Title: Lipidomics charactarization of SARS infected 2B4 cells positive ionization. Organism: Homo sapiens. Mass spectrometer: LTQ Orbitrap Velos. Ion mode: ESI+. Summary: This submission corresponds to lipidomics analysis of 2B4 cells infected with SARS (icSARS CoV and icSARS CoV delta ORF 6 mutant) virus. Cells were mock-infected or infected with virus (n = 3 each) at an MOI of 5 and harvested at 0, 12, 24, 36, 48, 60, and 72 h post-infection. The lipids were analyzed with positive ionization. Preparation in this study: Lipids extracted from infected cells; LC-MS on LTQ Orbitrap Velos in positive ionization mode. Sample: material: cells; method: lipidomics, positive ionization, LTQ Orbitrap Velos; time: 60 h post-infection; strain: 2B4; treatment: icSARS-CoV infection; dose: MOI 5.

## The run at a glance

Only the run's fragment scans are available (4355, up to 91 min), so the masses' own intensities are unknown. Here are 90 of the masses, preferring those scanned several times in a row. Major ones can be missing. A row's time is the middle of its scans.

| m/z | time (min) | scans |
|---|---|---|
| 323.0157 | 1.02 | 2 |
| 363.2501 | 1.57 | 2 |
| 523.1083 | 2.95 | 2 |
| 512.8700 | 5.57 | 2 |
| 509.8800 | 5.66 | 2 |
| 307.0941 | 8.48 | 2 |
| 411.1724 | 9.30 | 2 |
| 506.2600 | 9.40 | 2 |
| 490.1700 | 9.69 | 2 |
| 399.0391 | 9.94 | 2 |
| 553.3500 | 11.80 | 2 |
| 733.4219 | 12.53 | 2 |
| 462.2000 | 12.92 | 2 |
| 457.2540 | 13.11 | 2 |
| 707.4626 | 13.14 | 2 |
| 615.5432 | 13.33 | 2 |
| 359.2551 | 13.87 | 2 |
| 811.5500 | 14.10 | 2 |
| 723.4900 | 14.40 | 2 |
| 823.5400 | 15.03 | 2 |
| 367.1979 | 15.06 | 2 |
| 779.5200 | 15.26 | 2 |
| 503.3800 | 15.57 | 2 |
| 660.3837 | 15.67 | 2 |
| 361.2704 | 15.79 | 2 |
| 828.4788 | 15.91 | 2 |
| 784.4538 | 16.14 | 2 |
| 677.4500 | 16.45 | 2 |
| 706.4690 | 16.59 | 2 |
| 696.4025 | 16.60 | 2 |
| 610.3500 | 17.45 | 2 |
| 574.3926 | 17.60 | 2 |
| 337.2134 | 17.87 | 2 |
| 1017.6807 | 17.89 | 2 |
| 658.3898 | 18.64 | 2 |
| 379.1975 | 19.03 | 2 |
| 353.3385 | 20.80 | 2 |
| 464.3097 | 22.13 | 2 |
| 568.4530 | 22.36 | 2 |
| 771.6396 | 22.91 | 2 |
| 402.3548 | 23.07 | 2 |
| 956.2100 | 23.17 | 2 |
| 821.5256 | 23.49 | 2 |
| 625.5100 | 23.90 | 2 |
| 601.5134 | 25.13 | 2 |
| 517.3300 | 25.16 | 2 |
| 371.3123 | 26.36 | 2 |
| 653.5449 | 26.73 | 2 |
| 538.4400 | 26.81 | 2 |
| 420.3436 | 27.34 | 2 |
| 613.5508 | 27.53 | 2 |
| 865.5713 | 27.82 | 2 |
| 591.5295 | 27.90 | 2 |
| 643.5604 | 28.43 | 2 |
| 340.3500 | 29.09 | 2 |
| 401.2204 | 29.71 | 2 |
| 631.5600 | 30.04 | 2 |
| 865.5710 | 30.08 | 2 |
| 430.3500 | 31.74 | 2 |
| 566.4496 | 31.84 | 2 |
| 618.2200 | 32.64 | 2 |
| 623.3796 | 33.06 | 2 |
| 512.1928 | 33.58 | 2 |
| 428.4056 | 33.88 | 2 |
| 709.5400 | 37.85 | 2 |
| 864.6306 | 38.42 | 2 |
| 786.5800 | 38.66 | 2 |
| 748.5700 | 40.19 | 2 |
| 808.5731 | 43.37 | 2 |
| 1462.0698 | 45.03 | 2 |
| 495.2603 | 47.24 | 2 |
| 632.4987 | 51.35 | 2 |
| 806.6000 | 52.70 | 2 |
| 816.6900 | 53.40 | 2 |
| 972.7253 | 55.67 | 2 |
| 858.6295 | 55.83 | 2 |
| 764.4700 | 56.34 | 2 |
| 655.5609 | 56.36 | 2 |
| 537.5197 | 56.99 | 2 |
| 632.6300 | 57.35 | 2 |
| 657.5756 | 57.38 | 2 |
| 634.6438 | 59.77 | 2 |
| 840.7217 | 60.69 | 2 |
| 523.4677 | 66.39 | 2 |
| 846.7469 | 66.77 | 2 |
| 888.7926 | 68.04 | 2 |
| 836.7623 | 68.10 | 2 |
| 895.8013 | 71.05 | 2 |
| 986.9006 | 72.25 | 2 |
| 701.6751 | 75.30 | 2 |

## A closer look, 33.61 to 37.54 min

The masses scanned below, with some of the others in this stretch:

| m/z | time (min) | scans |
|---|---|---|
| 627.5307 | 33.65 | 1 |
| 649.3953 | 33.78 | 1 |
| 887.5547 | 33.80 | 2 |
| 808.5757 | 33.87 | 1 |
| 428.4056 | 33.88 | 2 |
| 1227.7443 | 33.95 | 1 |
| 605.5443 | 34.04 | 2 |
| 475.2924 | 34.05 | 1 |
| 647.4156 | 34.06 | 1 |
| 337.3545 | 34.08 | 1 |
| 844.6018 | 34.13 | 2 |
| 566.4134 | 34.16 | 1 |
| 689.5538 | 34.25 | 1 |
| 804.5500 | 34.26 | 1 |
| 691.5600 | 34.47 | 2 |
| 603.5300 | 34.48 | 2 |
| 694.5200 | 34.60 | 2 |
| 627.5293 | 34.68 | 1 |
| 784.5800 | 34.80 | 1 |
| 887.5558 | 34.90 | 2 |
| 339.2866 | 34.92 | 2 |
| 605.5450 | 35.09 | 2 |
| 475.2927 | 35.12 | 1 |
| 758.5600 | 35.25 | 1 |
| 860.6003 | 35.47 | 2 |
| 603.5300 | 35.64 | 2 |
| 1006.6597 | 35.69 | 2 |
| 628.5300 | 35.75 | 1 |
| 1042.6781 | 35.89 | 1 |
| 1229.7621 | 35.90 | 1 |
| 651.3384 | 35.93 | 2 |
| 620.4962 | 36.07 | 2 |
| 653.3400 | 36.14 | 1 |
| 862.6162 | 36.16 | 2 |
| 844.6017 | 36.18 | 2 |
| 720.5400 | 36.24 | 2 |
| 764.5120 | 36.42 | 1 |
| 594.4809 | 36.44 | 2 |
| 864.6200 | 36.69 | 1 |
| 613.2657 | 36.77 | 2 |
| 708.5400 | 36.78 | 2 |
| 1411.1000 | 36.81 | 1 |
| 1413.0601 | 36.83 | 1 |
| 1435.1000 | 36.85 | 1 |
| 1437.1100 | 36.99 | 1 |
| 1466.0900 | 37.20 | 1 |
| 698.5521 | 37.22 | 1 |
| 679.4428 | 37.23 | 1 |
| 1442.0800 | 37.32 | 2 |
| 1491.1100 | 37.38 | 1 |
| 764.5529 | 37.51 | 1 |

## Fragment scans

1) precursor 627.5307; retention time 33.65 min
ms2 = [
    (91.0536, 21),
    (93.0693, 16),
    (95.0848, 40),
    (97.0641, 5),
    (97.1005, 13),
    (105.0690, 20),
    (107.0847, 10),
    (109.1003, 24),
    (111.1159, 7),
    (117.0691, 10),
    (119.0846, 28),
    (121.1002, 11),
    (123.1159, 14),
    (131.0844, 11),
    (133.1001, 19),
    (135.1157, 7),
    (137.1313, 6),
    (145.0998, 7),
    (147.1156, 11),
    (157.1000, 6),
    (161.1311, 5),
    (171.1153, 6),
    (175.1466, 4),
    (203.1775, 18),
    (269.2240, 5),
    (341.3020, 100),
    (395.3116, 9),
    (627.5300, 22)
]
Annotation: C41H71O4+; most likely C41H72O5 as [M+H-H2O]+. No structure assigned. Estimated probability 0.95. Class: Glycerolipids.
Peak formulas, by exact mass: 91.0536: C7H7+; 93.0693: C7H9+; 95.0848: C7H11+; 97.0641: C6H9O+; 97.1005: C7H13+; 105.0690: C8H9+; 107.0847: C8H11+; 109.1003: C8H13+; 111.1159: C8H15+; 117.0691: C9H9+; 119.0846: C9H11+; 121.1002: C9H13+; 123.1159: C9H15+; 131.0844: C10H11+; 133.1001: C10H13+; 135.1157: C10H15+; 137.1313: C10H17+; 145.0998: C11H13+; 147.1156: C11H15+; 157.1000: C12H13+; 161.1311: C12H17+; 171.1153: C13H15+; 175.1466: C13H19+; 203.1775: C15H23+; 269.2240: C20H29+; 341.3020: C21H41O3+; 395.3116: C24H43O4+; 627.5300: C41H71O4+ (precursor)

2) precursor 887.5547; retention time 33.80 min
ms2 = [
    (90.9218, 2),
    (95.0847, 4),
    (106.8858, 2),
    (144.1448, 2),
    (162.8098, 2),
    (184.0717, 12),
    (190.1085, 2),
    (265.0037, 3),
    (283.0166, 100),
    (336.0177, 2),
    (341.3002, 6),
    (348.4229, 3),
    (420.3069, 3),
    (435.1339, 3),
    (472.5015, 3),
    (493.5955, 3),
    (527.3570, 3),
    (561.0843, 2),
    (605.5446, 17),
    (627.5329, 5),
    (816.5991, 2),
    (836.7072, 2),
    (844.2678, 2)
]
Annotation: C45H85NaO13P+; most likely C45H85O13P as [M+Na]+. No structure assigned. Estimated probability 0.97. Class: Glycerophospholipids.
Peak formulas, by exact mass: 95.0847: C7H11+; 283.0166: C6H13NaO9P+

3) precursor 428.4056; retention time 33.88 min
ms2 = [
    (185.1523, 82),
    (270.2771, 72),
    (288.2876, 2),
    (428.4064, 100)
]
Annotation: The ion is C26H54NO3+. Estimated probability 0.91.
Peak formulas, by exact mass: 185.1523: C11H21O2+; 270.2771: C17H36NO+; 428.4064: C26H54NO3+ (precursor)

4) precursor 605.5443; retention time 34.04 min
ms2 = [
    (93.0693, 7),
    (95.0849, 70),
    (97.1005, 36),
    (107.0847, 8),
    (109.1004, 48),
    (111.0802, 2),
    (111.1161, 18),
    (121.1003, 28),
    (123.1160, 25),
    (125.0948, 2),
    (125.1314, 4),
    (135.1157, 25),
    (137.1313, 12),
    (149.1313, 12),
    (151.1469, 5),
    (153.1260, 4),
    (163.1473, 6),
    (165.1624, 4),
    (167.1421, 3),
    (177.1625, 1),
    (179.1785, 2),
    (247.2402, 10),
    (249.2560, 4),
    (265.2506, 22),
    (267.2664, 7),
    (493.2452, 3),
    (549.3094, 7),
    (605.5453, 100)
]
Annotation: C39H73O4+; most likely C39H74O5 as [M+H-H2O]+. No structure assigned. Estimated probability 0.94. Class: Glycerolipids.
Peak formulas, by exact mass: 93.0693: C7H9+; 95.0849: C7H11+; 97.1005: C7H13+; 107.0847: C8H11+; 109.1004: C8H13+; 111.1161: C8H15+; 121.1003: C9H13+; 123.1160: C9H15+; 125.1314: C9H17+; 135.1157: C10H15+; 137.1313: C10H17+; 149.1313: C11H17+; 151.1469: C11H19+; 153.1260: C10H17O+; 163.1473: C12H19+; 165.1624: C12H21+; 247.2402: C18H31+; 249.2560: C18H33+; 265.2506: C18H33O+; 267.2664: C18H35O+; 605.5453: C39H73O4+ (precursor)

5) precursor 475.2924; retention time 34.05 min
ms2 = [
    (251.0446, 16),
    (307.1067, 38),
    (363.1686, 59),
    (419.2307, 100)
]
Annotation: C28H44O4P+; most likely C28H43O4P as [M+H]+. No structure assigned. Estimated probability 0.98. Class: Organic phosphoric acids and derivatives.
Peak formulas, by exact mass: 251.0446: C12H12O4P+; 307.1067: C16H20O4P+; 363.1686: C20H28O4P+; 419.2307: C24H36O4P+
Structure candidates for C28H43O4P [M+H]+, most likely first: bis(2,4-ditert-butylphenyl) hydrogen phosphate, CC(C)(C)c1ccc(OP(=O)(O)Oc2ccc(C(C)(C)C)cc2C(C)(C)C)c(C(C)(C)C)c1 35%; none of these 65%

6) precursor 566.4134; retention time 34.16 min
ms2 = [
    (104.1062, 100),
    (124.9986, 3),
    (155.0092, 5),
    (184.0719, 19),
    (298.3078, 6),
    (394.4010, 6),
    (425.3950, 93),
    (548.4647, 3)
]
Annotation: The ion is C29H61NO7P+. Estimated probability 1.00. Class: Glycerophospholipids.
Peak formulas, by exact mass: 104.1062: C5H14NO+; 155.0092: C3H8O5P+; 184.0719: C5H15NO4P+; 298.3078: C19H40NO+; 394.4010: C26H52NO+; 425.3950: C27H53O3+

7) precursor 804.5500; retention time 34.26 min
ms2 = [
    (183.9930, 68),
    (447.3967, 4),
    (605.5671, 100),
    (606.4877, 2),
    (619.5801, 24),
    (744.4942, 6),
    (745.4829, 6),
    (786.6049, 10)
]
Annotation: A weak lead: PC 38:7, C46H78NO8P, [M+H]+. A better scan would help confirm this. Estimated probability 0.65.

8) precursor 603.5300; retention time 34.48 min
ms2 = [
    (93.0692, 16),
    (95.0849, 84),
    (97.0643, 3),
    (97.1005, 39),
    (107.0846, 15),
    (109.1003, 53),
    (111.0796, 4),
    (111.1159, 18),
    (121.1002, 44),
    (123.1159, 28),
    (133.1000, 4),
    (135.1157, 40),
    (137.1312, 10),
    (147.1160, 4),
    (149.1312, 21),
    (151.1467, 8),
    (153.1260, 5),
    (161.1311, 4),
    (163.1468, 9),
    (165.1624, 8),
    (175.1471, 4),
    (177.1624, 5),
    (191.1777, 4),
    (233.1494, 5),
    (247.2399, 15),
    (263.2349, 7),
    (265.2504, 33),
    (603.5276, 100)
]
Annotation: C39H71O4+; most likely C39H72O5 as [M+H-H2O]+. No structure assigned. Estimated probability 0.96. Class: Glycerolipids.
Peak formulas, by exact mass: 93.0692: C7H9+; 95.0849: C7H11+; 97.0643: C6H9O+; 97.1005: C7H13+; 107.0846: C8H11+; 109.1003: C8H13+; 111.0796: C7H11O+; 111.1159: C8H15+; 121.1002: C9H13+; 123.1159: C9H15+; 133.1000: C10H13+; 135.1157: C10H15+; 137.1312: C10H17+; 147.1160: C11H15+; 149.1312: C11H17+; 151.1467: C11H19+; 153.1260: C10H17O+; 161.1311: C12H17+; 163.1468: C12H19+; 165.1624: C12H21+; 175.1471: C13H19+; 177.1624: C13H21+; 191.1777: C14H23+; 247.2399: C18H31+; 263.2349: C18H31O+; 265.2504: C18H33O+; 603.5276: C39H71O4+ (precursor)

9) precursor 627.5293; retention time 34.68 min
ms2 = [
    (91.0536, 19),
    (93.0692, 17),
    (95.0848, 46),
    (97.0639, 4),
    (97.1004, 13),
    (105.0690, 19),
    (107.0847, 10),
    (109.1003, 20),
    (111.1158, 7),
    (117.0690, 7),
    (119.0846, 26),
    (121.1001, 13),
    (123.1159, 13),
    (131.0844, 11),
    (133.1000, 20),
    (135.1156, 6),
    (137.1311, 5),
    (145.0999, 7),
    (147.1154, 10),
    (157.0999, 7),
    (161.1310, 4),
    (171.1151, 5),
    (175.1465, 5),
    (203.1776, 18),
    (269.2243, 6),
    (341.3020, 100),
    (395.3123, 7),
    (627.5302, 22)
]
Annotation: C41H71O4+; most likely C41H72O5 as [M+H-H2O]+. No structure assigned. Estimated probability 0.95. Class: Glycerolipids.
Peak formulas, by exact mass: 91.0536: C7H7+; 93.0692: C7H9+; 95.0848: C7H11+; 97.1004: C7H13+; 105.0690: C8H9+; 107.0847: C8H11+; 109.1003: C8H13+; 111.1158: C8H15+; 117.0690: C9H9+; 119.0846: C9H11+; 121.1001: C9H13+; 123.1159: C9H15+; 131.0844: C10H11+; 133.1000: C10H13+; 135.1156: C10H15+; 137.1311: C10H17+; 145.0999: C11H13+; 147.1154: C11H15+; 157.0999: C12H13+; 161.1310: C12H17+; 171.1151: C13H15+; 175.1465: C13H19+; 203.1776: C15H23+; 269.2243: C20H29+; 341.3020: C21H41O3+; 395.3123: C24H43O4+; 627.5302: C41H71O4+ (precursor)

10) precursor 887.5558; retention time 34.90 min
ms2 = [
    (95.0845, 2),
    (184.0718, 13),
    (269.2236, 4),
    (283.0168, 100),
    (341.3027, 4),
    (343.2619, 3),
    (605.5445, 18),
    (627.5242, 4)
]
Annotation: C45H85NaO13P+; most likely C45H85O13P as [M+Na]+. No structure assigned. Estimated probability 0.98. Class: Glycerophospholipids.
Peak formulas, by exact mass: 283.0168: C6H13NaO9P+; 341.3027: C21H41O3+

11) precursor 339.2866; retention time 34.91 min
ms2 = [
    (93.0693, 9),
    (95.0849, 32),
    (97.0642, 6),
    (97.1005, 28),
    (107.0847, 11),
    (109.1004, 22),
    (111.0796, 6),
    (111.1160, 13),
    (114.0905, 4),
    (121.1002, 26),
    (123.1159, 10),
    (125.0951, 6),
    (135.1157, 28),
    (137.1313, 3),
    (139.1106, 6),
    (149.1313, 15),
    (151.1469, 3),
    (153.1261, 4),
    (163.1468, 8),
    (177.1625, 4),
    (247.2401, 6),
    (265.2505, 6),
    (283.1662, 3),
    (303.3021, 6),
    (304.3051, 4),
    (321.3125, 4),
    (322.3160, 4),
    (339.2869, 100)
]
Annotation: The ion is C21H39O3+. Estimated probability 1.00.
Peak formulas, by exact mass: 93.0693: C7H9+; 95.0849: C7H11+; 97.0642: C6H9O+; 97.1005: C7H13+; 107.0847: C8H11+; 109.1004: C8H13+; 111.0796: C7H11O+; 111.1160: C8H15+; 121.1002: C9H13+; 123.1159: C9H15+; 125.0951: C8H13O+; 135.1157: C10H15+; 137.1313: C10H17+; 139.1106: C9H15O+; 149.1313: C11H17+; 151.1469: C11H19+; 153.1261: C10H17O+; 163.1468: C12H19+; 177.1625: C13H21+; 247.2401: C18H31+; 265.2505: C18H33O+; 339.2869: C21H39O3+ (precursor)

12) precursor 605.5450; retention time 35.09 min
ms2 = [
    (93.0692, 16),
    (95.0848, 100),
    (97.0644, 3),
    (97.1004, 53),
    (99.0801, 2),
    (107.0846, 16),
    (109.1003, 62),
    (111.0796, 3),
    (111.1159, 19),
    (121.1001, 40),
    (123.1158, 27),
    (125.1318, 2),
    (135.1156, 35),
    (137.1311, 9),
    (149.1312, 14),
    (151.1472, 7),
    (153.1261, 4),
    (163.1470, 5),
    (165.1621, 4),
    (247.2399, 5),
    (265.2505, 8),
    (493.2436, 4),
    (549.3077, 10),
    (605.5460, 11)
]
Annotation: C39H73O4+; most likely C39H74O5 as [M+H-H2O]+. No structure assigned. Estimated probability 0.94. Class: Glycerolipids.
Peak formulas, by exact mass: 93.0692: C7H9+; 95.0848: C7H11+; 97.1004: C7H13+; 107.0846: C8H11+; 109.1003: C8H13+; 111.1159: C8H15+; 121.1001: C9H13+; 123.1158: C9H15+; 135.1156: C10H15+; 137.1311: C10H17+; 149.1312: C11H17+; 151.1472: C11H19+; 163.1470: C12H19+; 165.1621: C12H21+; 247.2399: C18H31+; 265.2505: C18H33O+; 605.5460: C39H73O4+ (precursor)

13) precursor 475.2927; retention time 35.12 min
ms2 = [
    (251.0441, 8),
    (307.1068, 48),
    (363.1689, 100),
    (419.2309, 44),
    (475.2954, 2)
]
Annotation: C28H44O4P+; most likely C28H43O4P as [M+H]+. No structure assigned. Estimated probability 0.99. Class: Organic phosphoric acids and derivatives.
Peak formulas, by exact mass: 251.0441: C12H12O4P+; 307.1068: C16H20O4P+; 363.1689: C20H28O4P+; 419.2309: C24H36O4P+; 475.2954: C28H44O4P+ (precursor)
Structure candidates for C28H43O4P [M+H]+, most likely first: bis(2,4-ditert-butylphenyl) hydrogen phosphate, CC(C)(C)c1ccc(OP(=O)(O)Oc2ccc(C(C)(C)C)cc2C(C)(C)C)c(C(C)(C)C)c1 36%; none of these 64%

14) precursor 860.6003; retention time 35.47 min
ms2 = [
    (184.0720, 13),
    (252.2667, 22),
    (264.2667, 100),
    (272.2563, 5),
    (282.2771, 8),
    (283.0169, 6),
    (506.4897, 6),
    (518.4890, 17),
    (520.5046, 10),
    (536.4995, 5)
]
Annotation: C46H86NO13+; most likely C46H85NO13 as [M+H]+. No structure assigned. Estimated probability 0.99.
Peak formulas, by exact mass: 252.2667: C17H34N+; 264.2667: C18H34N+; 272.2563: C16H34NO2+; 282.2771: C18H36NO+; 506.4897: C33H64NO2+; 518.4890: C34H64NO2+; 520.5046: C34H66NO2+; 536.4995: C34H66NO3+

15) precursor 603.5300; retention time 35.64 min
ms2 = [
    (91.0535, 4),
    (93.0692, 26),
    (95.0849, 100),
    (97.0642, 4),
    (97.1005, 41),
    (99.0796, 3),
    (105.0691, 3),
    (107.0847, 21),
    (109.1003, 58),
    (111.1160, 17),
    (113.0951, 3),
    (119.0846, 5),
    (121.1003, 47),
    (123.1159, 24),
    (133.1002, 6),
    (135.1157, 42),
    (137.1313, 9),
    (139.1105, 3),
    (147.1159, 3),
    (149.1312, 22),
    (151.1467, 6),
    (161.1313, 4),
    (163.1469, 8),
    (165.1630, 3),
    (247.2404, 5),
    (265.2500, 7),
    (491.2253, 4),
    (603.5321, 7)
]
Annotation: C39H71O4+; most likely C39H72O5 as [M+H-H2O]+. No structure assigned. Estimated probability 0.95. Class: Glycerolipids.
Peak formulas, by exact mass: 91.0535: C7H7+; 93.0692: C7H9+; 95.0849: C7H11+; 97.0642: C6H9O+; 97.1005: C7H13+; 107.0847: C8H11+; 109.1003: C8H13+; 111.1160: C8H15+; 119.0846: C9H11+; 121.1003: C9H13+; 123.1159: C9H15+; 133.1002: C10H13+; 135.1157: C10H15+; 137.1313: C10H17+; 149.1312: C11H17+; 151.1467: C11H19+; 163.1469: C12H19+; 247.2404: C18H31+; 265.2500: C18H33O+; 603.5321: C39H71O4+ (precursor)

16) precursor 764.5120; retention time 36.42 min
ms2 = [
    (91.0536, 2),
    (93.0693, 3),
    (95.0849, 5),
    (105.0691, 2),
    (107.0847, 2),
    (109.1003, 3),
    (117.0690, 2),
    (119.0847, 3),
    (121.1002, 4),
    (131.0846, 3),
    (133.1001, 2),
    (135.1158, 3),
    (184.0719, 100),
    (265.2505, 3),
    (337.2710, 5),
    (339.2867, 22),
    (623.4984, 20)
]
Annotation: The ion is C43H75NO8P+. Estimated probability 0.98. Class: Glycerophospholipids.
Peak formulas, by exact mass: 95.0849: C7H11+; 184.0719: C5H15NO4P+; 337.2710: C21H37O3+; 339.2867: C21H39O3+; 623.4984: C41H67O4+

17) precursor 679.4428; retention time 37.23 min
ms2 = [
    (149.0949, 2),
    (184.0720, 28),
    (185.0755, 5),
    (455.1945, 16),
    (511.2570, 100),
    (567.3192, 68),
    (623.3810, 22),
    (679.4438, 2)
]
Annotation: C42H64O5P+; most likely C42H63O5P as [M+H]+. No structure assigned. Estimated probability 0.81. Class: Organic phosphoric acids and derivatives.
Peak formulas, by exact mass: 455.1945: C26H32O5P+; 511.2570: C30H40O5P+; 567.3192: C34H48O5P+; 623.3810: C38H56O5P+; 679.4438: C42H64O5P+ (precursor)

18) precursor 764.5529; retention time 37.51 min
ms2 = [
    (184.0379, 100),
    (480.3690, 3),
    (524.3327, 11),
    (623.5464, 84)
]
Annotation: Probably PC O-36:6, C44H78NO7P, as [M+H]+. A better scan would help confirm this. Estimated probability 0.74.
Peak formulas, by exact mass: 184.0379: C11H6NO2+; 623.5464: C39H76O3P+

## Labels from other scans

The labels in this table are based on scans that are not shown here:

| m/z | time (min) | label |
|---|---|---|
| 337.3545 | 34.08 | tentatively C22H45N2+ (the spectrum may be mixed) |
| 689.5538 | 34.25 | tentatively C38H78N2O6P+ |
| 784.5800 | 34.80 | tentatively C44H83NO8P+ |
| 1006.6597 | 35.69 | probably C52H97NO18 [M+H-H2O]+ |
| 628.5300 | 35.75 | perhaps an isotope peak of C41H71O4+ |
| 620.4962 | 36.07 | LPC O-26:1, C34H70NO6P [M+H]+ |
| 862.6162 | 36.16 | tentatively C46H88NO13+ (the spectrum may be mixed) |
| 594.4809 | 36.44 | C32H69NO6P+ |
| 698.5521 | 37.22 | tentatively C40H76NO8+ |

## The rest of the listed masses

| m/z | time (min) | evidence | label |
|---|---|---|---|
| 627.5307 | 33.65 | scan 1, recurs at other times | probably C41H72O5 [M+H-H2O]+ (perhaps background, or a peak's tail) |
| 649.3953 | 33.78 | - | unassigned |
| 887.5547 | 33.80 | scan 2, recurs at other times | probably C45H85O13P [M+Na]+ (perhaps background, or a peak's tail) |
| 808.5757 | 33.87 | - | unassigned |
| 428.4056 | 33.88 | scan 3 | C26H54NO3+ |
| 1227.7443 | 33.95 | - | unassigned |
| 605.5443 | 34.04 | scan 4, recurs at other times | probably C39H74O5 [M+H-H2O]+ (perhaps background, or a peak's tail) |
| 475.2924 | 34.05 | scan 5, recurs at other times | probably C28H43O4P [M+H]+ (perhaps background, or a peak's tail) |
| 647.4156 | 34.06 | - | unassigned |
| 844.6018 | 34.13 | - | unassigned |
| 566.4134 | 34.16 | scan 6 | C29H61NO7P+ |
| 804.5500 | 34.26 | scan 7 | tentatively PC 38:7, C46H78NO8P [M+H]+ |
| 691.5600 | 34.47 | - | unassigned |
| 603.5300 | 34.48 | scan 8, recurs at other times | probably C39H72O5 [M+H-H2O]+ (perhaps background, or a peak's tail) |
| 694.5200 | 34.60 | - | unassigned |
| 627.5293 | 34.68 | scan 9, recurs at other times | probably C41H72O5 [M+H-H2O]+ (perhaps background, or a peak's tail) |
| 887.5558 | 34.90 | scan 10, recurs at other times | probably C45H85O13P [M+Na]+ (perhaps background, or a peak's tail) |
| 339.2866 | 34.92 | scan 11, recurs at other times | C21H39O3+ (perhaps background, or a peak's tail) |
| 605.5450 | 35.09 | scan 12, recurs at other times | probably C39H74O5 [M+H-H2O]+ (perhaps background, or a peak's tail) |
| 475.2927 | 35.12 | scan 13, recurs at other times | probably C28H43O4P [M+H]+ (perhaps background, or a peak's tail) |
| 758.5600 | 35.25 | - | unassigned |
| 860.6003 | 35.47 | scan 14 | probably C46H85NO13 [M+H]+ |
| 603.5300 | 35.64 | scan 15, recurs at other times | probably C39H72O5 [M+H-H2O]+ (perhaps background, or a peak's tail) |
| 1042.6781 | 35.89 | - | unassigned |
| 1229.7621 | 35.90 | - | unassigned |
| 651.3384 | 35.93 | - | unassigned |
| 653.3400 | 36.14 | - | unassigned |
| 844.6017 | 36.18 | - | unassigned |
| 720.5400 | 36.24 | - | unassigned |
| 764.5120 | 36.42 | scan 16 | C43H75NO8P+ |
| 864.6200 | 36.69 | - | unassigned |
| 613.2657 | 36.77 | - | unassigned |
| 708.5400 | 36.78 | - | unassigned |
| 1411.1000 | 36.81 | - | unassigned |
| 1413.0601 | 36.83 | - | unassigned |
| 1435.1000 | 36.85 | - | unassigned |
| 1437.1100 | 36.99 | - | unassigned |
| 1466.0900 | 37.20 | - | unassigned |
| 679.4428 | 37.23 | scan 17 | probably C42H63O5P [M+H]+ |
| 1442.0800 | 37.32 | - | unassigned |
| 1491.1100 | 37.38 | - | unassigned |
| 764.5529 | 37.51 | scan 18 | likely PC O-36:6, C44H78NO7P [M+H]+ |